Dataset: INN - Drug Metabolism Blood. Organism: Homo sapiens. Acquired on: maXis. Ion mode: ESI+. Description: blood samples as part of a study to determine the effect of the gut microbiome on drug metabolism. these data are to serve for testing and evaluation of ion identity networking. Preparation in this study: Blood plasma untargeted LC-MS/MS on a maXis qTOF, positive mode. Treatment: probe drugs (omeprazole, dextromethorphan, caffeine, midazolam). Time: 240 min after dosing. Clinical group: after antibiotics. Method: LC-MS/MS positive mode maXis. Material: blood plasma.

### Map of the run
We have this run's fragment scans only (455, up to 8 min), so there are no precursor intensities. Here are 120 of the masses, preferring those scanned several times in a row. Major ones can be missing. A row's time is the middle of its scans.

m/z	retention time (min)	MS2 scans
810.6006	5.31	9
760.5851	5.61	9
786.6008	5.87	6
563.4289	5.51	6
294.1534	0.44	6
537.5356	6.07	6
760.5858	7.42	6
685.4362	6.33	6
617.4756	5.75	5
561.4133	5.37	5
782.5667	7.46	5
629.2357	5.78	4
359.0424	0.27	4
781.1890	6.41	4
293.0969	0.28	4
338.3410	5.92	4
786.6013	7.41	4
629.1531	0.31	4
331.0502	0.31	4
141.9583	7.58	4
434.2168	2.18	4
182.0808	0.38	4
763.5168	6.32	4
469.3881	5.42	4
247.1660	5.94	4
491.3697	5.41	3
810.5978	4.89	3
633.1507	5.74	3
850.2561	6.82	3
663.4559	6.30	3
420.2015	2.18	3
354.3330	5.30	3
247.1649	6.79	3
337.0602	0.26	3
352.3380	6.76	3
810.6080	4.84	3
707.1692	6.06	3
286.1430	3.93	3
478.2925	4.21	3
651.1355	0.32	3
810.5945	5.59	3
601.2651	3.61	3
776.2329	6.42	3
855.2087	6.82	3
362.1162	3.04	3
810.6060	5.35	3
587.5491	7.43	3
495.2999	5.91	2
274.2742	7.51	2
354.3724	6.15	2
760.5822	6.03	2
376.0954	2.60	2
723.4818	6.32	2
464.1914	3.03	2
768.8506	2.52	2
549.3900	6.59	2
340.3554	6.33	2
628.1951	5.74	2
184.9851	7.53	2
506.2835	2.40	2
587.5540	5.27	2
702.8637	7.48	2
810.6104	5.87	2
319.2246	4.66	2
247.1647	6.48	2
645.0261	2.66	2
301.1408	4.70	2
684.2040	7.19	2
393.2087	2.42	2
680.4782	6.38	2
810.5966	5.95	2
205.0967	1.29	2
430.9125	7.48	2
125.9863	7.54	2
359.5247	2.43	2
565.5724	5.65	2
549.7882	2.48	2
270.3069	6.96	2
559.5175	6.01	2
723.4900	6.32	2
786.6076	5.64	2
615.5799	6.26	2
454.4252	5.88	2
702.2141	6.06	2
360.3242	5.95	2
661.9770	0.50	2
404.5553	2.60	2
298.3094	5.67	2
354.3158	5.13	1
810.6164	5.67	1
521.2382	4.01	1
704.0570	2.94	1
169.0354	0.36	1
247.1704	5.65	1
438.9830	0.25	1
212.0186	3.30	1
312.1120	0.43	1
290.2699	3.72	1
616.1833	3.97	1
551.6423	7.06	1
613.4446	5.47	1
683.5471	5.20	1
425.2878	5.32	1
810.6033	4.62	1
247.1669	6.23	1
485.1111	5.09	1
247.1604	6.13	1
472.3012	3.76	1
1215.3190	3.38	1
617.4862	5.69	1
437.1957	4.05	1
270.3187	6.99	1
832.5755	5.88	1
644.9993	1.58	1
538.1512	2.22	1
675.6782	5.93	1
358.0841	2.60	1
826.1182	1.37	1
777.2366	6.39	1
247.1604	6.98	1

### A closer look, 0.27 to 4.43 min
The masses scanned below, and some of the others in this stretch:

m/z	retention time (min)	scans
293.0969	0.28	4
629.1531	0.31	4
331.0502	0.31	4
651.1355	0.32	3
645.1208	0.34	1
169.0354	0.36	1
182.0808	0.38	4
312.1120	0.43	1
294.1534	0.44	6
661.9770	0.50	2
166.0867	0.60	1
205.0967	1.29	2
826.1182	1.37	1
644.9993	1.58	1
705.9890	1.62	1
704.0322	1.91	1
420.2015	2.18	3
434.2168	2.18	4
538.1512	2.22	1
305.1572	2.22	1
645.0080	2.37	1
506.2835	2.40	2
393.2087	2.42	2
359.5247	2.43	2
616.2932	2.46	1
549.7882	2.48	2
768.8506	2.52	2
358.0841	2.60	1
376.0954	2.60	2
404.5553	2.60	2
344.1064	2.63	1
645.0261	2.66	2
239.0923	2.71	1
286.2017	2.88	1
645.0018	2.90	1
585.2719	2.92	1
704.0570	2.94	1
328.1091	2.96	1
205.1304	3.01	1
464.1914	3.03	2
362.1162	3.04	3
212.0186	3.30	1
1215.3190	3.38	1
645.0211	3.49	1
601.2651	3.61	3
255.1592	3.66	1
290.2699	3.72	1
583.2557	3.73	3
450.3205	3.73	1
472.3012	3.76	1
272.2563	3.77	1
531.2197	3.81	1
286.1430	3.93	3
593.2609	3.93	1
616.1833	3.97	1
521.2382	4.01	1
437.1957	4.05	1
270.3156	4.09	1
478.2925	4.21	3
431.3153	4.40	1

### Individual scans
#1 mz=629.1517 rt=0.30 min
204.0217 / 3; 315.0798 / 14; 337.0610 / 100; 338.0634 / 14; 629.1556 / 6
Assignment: Formula candidates: C30H29O15+, score 0.34.

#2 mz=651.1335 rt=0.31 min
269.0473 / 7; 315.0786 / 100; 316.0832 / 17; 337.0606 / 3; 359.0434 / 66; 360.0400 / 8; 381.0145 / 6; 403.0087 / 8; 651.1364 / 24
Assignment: Formula candidates: C25H32O18P+, score 0.14.

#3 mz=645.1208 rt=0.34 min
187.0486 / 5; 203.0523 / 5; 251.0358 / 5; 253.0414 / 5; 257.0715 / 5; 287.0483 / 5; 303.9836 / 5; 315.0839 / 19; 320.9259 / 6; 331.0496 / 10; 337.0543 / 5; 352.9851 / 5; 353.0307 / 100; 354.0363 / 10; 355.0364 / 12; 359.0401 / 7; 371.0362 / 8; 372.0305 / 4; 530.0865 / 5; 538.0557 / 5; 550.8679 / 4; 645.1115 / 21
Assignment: Formula candidates: C20H31N4O16P2+, score 0.25.

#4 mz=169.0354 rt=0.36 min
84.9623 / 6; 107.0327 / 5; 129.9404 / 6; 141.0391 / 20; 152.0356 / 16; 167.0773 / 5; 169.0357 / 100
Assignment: The ion is C5H5N4O3+. This scan alone may not settle the call.

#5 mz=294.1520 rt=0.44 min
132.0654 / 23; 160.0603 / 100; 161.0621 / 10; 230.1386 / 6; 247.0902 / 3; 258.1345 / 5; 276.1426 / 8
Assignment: Likely formula C12H23NO7 ([M+H]+, ion C12H24NO7+). Estimated probability 0.77. Likely class: Carboxylic acids and derivatives.
Peak formulas, by exact mass: 132.0654 C5H10NO3+; 160.0603 C6H10NO4+; 230.1386 C11H20NO4+ loss of CH2O2 + H2O; 258.1345 C12H20NO5+ loss of 2 H2O; 276.1426 C12H22NO6+ loss of H2O

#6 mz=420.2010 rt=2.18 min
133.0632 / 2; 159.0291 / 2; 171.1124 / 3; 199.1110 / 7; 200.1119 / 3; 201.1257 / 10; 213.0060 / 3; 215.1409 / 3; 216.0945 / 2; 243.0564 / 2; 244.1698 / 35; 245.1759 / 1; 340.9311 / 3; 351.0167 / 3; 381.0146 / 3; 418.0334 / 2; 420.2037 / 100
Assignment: Tentatively O=C(O)C1OC(Oc2ccc3c(c2)C24CCCCC2C(C3)NCC4)C(O)C(O)C1O or a related isomer (C22H29NO7, [M+H]+). Estimated probability 0.63. Likely class: Morphinans.
Peak formulas, by exact mass: 133.0632 C9H9O+; 159.0291 C6H7O5+; 199.1110 C14H15O+; 201.1257 C14H17O+; 215.1409 C15H19O+; 244.1698 C16H22NO+; 420.2037 precursor

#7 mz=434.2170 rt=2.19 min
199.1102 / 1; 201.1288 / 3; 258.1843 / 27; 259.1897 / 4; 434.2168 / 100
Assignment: Tentatively dextrorphan O-glucuronide, CN1CCC23CCCCC2C1Cc1ccc(OC2OC(C(=O)O)C(O)C(O)C2O)cc13 or a related isomer (C23H31NO7, [M+H]+). Estimated probability 0.68. Likely class: Morphinans.
Peak formulas, by exact mass: 199.1102 C14H15O+; 201.1288 C14H17O+; 258.1843 C17H24NO+; 434.2168 precursor

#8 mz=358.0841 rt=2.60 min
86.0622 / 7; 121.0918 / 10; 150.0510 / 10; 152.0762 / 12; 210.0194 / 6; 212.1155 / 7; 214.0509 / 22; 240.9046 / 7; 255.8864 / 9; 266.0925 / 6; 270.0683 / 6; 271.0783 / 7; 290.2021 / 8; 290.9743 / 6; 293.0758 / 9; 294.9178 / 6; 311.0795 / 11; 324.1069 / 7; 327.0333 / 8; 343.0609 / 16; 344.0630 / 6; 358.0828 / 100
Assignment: Ion formula probably C17H16N3O4S+. This scan alone may not settle the call.

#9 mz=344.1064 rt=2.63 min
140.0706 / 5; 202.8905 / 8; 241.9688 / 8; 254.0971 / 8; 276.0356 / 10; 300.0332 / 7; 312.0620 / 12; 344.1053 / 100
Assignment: Ion formula probably C17H18N3O3S+. This ion alone may not settle the call.

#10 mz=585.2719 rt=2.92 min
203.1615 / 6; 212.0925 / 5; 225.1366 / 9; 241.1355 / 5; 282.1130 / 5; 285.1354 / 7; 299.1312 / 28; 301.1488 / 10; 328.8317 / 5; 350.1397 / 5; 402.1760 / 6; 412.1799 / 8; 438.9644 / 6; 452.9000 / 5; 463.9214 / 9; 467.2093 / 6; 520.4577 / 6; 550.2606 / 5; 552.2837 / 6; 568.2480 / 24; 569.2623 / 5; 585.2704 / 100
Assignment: Ion formula probably C33H37N4O6+. Estimated probability 0.84. Likely class: Tetrapyrroles and derivatives. This scan alone may not settle the call.
Peak formulas, by exact mass: 212.0925 C10H14NO4+; 241.1355 C15H17N2O+; 282.1130 C17H16NO3+; 301.1488 C12H21N4O5+; 350.1397 C21H20NO4+; 467.2093 C28H27N4O3+; 568.2480 C33H34N3O6+ loss of NH3; 585.2704 precursor
Possible structures for C33H36N4O6 [M+H]+ (probability): C=CC1=C(C)C(=O)NC1=Cc1[nH]c(Cc2[nH]c(C=C3NC(=O)C(C)=C3C=C)c(C)c2CCC(=O)O)c(CCC(=O)O)c1C, p=5%; C=Cc1c(Cc2[nH]c(C=c3[nH]c(O)c(CCC(=O)O)c3=C)c(C)c2C=C)[nH]c(C=c2[nH]c(O)c(CCC(=O)O)c2=C)c1C, p=3%; C=Cc1c(Cc2[nH]c(C=C3NC(=O)C(CCC(=O)O)=C3C)c(C)c2C=C)[nH]c(C=C2NC(=O)C(CCC(=O)O)=C2C)c1C, p=3%; something else, p=89%

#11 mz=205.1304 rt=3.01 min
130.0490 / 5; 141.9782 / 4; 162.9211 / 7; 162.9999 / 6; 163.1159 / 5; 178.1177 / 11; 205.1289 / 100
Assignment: The ion is C10H18N2NaO+. This scan alone may not settle the call.

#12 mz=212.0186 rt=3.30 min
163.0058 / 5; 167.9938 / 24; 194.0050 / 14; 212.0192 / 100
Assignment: Tentatively 2-(1,3-benzothiazol-2-ylsulfanyl)ethanol, OCCSc1nc2ccccc2s1 (C9H9NOS2, [M+H]+). Estimated probability 0.55.
Peak formulas, by exact mass: 167.9938 C7H6NS2+ loss of C2H4O; 212.0192 precursor
Possible structures for C9H9NOS2 [M+H]+ (probability): 2-(1,3-benzothiazol-2-ylsulfanyl)ethanol, OCCSc1nc2ccccc2s1, p=55%; something else, p=45%

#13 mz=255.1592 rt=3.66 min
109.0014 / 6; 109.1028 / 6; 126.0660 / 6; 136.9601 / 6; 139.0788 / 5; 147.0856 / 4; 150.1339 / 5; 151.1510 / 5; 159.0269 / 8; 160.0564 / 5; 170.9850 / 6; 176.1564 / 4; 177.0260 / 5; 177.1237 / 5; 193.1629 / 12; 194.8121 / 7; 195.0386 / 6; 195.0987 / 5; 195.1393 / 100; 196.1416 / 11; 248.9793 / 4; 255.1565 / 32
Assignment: Ion formula probably C12H24NaO4+. This scan alone may not settle the call. Estimated probability 0.80.
Peak formulas, by exact mass: 109.1028 C8H13+; 177.1237 C10H18NaO+ loss of C2H6O3; 195.0987 C9H16NaO3+ loss of C3H8O; 195.1393 C12H19O2+; 255.1565 precursor

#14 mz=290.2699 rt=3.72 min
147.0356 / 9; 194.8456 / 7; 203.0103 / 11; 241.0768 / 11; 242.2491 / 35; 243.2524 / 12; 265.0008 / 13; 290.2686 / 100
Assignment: Ion formula probably C16H36NO3+. This ion alone may not settle the call.

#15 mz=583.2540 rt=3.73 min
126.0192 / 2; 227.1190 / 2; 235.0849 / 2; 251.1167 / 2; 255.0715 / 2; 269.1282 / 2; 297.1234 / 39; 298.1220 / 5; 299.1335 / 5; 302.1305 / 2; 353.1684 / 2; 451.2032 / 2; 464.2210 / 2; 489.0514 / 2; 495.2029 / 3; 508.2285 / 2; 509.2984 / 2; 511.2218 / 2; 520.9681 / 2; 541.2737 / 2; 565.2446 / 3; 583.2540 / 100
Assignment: Ion formula probably C33H35N4O6+. Estimated probability 0.79.
Peak formulas, by exact mass: 126.0192 C5H4NO3+; 227.1190 C14H15N2O+; 255.0715 C9H11N4O5+; 269.1282 C16H17N2O2+; 297.1234 C17H17N2O3+; 299.1335 C12H19N4O5+; 302.1305 C19H16N3O+; 451.2032 C29H27N2O3+; 495.2029 C29H27N4O4+ loss of C4H8O2; 508.2285 C31H30N3O4+ loss of C2H5NO2; 511.2218 C31H31N2O5+ loss of C2H4N2O; 565.2446 C33H33N4O5+ loss of H2O; 583.2540 precursor
Possible structures for C33H34N4O6 [M+H]+ (probability): C=CC1=C(C)C(=O)NC1=Cc1[nH]c(Cc2[nH]c3c(c2CCC(=O)O)C(C)C2=C(C=C)C(=O)NC2=C3)c(CCC(=O)O)c1C, p=16%; COc1cn2c(c(Cc3c4n(cc(OC)c3=O)-c3c(ccnc3CC(C)C)C4O)c1=O)C(=O)c1ccnc(CC(C)C)c1-2 (in silico), p=9%; COc1cc2c(cc1OCCCOc1cc3c(cc1OC)C(=O)N1C=C(C4CC4)CC1C=N3)N=CC1CC(C)=CN1C2=O, p=7%; something else, p=68%

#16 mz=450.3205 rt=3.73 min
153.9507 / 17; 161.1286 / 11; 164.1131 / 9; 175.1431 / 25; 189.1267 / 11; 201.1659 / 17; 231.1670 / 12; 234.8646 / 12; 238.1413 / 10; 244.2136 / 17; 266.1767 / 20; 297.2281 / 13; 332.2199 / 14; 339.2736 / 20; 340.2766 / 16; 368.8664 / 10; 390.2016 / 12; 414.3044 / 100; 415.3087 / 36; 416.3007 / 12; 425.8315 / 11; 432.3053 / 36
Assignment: Likely formula C26H43NO5 ([M+H]+, ion C26H44NO5+). Estimated probability 0.88. Likely class: Steroids and steroid derivatives.
Peak formulas, by exact mass: 189.1267 C13H17O+; 201.1659 C15H21+; 238.1413 C13H20NO3+; 266.1767 C15H24NO3+; 332.2199 C20H30NO3+; 414.3044 C26H40NO3+ loss of 2 H2O
Possible structures for C26H43NO5 [M+H]+ (probability): glycodeoxycholic acid, CC(CCC(=O)NCC(=O)O)C1CCC2C3CCC4CC(O)CCC4(C)C3CC(O)C12C, p=27%; Glycohyodeoxycholic acid, CC(CCC(=O)NCC(=O)O)C1CCC2C3CC(O)C4CC(O)CCC4(C)C3CCC12C, p=5%; CC(CCC(=O)CC[N+](=O)[O-])C1CCC2C3C(O)CC4CC(O)CCC4(C)C3CCC12C, p=3%; something else, p=65%

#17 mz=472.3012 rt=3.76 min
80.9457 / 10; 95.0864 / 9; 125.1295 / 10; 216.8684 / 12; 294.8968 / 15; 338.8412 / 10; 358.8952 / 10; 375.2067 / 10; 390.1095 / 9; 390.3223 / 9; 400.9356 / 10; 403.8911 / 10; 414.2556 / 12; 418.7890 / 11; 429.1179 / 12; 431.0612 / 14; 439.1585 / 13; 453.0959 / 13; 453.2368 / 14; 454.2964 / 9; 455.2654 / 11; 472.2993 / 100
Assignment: Appears at about the same time as scan 16, and together they fit one molecule, C26H43NO5, as [M+H]+ there and [M+Na]+ here. So this ion is probably C26H43NNaO5+.

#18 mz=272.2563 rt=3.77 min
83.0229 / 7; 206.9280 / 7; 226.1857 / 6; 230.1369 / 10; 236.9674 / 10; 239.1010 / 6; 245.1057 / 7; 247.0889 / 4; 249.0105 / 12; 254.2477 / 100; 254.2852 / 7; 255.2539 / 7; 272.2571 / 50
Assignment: The ion is C16H34NO2+. This scan alone may not settle the call. Estimated probability 0.92.
Peak formulas, by exact mass: 254.2477 C16H32NO+ loss of H2O; 272.2571 precursor
Possible structures for C16H33NO2 [M+H]+ (probability): 3-dehydrohexadecasphinganine, CCCCCCCCCCCCCC(=O)C(N)CO, p=14%; something else, p=86%

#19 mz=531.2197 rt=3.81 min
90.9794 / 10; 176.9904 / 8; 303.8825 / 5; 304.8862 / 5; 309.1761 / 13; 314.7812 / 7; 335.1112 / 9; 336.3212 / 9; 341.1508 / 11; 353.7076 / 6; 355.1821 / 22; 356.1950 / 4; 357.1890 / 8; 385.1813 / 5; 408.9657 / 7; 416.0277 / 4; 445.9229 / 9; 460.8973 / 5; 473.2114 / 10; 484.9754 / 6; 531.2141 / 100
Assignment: The ion is C26H36NaO10+. This scan alone may not settle the call.

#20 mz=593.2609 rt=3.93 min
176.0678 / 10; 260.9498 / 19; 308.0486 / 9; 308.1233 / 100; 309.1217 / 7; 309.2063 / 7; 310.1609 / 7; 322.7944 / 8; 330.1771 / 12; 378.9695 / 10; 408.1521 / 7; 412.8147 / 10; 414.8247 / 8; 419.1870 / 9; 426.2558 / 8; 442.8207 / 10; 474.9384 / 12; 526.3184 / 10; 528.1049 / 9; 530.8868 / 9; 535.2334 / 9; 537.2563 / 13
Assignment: Ion formula probably C36H37N2O6+. This scan alone may not settle the call. Estimated probability 0.71.
Peak formulas, by exact mass: 309.1217 C18H17N2O3+; 310.1609 C23H20N+; 419.1870 C26H27O5+

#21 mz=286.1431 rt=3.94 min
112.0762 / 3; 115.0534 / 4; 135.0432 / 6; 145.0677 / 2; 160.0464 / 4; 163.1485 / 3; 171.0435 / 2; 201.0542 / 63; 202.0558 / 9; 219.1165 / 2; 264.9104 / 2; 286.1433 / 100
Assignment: Tentative: Piperine (C17H19NO3, [M+H]+), O=C(C=CC=Cc1ccc2c(c1)OCO2)N1CCCCC1, or a close isomer.
Peak formulas, by exact mass: 112.0762 C6H10NO+; 115.0534 C9H7+; 135.0432 C8H7O2+; 171.0435 C11H7O2+; 201.0542 C12H9O3+ loss of C5H11N; 286.1433 precursor

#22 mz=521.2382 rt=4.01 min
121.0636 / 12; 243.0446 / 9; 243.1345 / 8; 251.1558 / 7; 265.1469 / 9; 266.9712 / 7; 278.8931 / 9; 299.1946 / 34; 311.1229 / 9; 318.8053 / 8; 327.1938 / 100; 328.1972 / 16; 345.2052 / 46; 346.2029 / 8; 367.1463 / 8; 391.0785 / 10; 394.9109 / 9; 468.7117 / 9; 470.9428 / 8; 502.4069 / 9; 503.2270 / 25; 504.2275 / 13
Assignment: Ion formula probably C27H37O10+. Estimated probability 0.55.
Peak formulas, by exact mass: 121.0636 C8H9O+; 327.1938 C21H27O3+; 345.2052 C21H29O4+; 503.2270 C27H35O9+ loss of H2O

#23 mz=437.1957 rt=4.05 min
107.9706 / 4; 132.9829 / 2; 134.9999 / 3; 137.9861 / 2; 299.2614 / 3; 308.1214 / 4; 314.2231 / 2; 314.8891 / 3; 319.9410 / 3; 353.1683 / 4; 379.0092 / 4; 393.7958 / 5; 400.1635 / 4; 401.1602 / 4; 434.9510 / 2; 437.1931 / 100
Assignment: Ion formula probably C24H30NaO6+. This ion alone may not settle the call.

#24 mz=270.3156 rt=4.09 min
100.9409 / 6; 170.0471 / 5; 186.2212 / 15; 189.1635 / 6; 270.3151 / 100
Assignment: Ion formula probably C18H40N+.

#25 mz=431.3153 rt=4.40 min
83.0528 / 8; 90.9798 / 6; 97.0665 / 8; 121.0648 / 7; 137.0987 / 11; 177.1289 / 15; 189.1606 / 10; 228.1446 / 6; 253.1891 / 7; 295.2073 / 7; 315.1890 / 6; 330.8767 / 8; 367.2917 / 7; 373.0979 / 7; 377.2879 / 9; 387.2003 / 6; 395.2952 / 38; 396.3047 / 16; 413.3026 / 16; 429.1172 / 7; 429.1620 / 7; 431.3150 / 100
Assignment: Ion formula probably C27H43O4+.

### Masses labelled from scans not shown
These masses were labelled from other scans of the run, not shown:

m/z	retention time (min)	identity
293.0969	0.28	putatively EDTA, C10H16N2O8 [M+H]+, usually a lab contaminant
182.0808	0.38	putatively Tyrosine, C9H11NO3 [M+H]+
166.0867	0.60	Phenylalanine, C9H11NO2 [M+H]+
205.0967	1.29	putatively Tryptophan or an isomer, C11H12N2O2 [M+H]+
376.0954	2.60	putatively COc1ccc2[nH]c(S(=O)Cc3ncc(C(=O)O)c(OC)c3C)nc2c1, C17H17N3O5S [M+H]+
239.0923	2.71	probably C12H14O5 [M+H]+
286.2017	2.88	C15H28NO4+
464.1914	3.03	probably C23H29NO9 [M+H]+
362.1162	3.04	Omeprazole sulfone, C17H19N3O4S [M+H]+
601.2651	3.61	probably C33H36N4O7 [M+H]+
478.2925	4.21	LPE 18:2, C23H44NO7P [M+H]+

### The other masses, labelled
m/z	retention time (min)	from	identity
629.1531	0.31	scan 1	unknown
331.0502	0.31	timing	probably [M+K]+ of the molecule that gives 293.0969 (putatively EDTA), usually a lab contaminant
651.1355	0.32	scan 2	unknown
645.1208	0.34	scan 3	unknown
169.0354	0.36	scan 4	probably C5H5N4O3+
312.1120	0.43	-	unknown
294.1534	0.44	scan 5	probably C12H23NO7 [M+H]+
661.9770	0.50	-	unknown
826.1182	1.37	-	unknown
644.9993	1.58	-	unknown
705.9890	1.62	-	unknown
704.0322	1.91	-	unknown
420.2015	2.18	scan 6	tentatively O=C(O)C1OC(Oc2ccc3c(c2)C24CCCCC2C(C3)NCC4)C(O)C(O)C1O or an isomer, C22H29NO7 [M+H]+
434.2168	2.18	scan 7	tentatively dextrorphan O-glucuronide or an isomer, C23H31NO7 [M+H]+
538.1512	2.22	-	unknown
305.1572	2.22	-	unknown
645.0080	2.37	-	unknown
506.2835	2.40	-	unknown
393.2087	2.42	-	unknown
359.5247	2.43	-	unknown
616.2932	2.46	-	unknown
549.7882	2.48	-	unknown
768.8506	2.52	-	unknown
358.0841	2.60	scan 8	tentatively C17H16N3O4S+
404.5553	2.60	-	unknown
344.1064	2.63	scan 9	tentatively C17H18N3O3S+
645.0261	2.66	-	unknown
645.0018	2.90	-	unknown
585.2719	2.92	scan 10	tentatively C33H37N4O6+
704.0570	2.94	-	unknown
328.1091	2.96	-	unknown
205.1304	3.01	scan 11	probably C10H18N2NaO+
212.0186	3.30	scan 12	tentatively 2-(1,3-benzothiazol-2-ylsulfanyl)ethanol, C9H9NOS2 [M+H]+, usually a lab contaminant
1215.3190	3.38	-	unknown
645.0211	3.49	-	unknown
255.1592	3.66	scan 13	tentatively C12H24NaO4+
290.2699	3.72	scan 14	tentatively C16H36NO3+
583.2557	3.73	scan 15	tentatively C33H35N4O6+
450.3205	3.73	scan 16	probably C26H43NO5 [M+H]+
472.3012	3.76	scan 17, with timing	probably [M+Na]+ of the molecule that gives 450.3205 (C26H43NO5)
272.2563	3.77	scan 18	probably C16H34NO2+
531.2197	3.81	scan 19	probably C26H36NaO10+
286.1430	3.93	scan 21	tentatively Piperine or an isomer, C17H19NO3 [M+H]+
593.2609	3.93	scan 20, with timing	tentatively C36H37N2O6+, though it may just be [2M+Na]+ of the molecule that gives 286.1430 (tentatively Piperine or an isomer)
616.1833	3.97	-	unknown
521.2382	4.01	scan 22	tentatively C27H37O10+
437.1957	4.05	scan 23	tentatively C24H30NaO6+
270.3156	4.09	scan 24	tentatively C18H40N+
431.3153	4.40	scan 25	tentatively C27H43O4+

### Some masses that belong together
- At 0.28 min, 2 masses probably come from one molecule, putatively EDTA (C10H16N2O8), usually a lab contaminant: 293.0969 [M+H]+ and 331.0502 [M+K]+.
- At 3.73 min, 2 masses probably come from one molecule, C26H43NO5: 450.3205 [M+H]+ and 472.3012 [M+Na]+.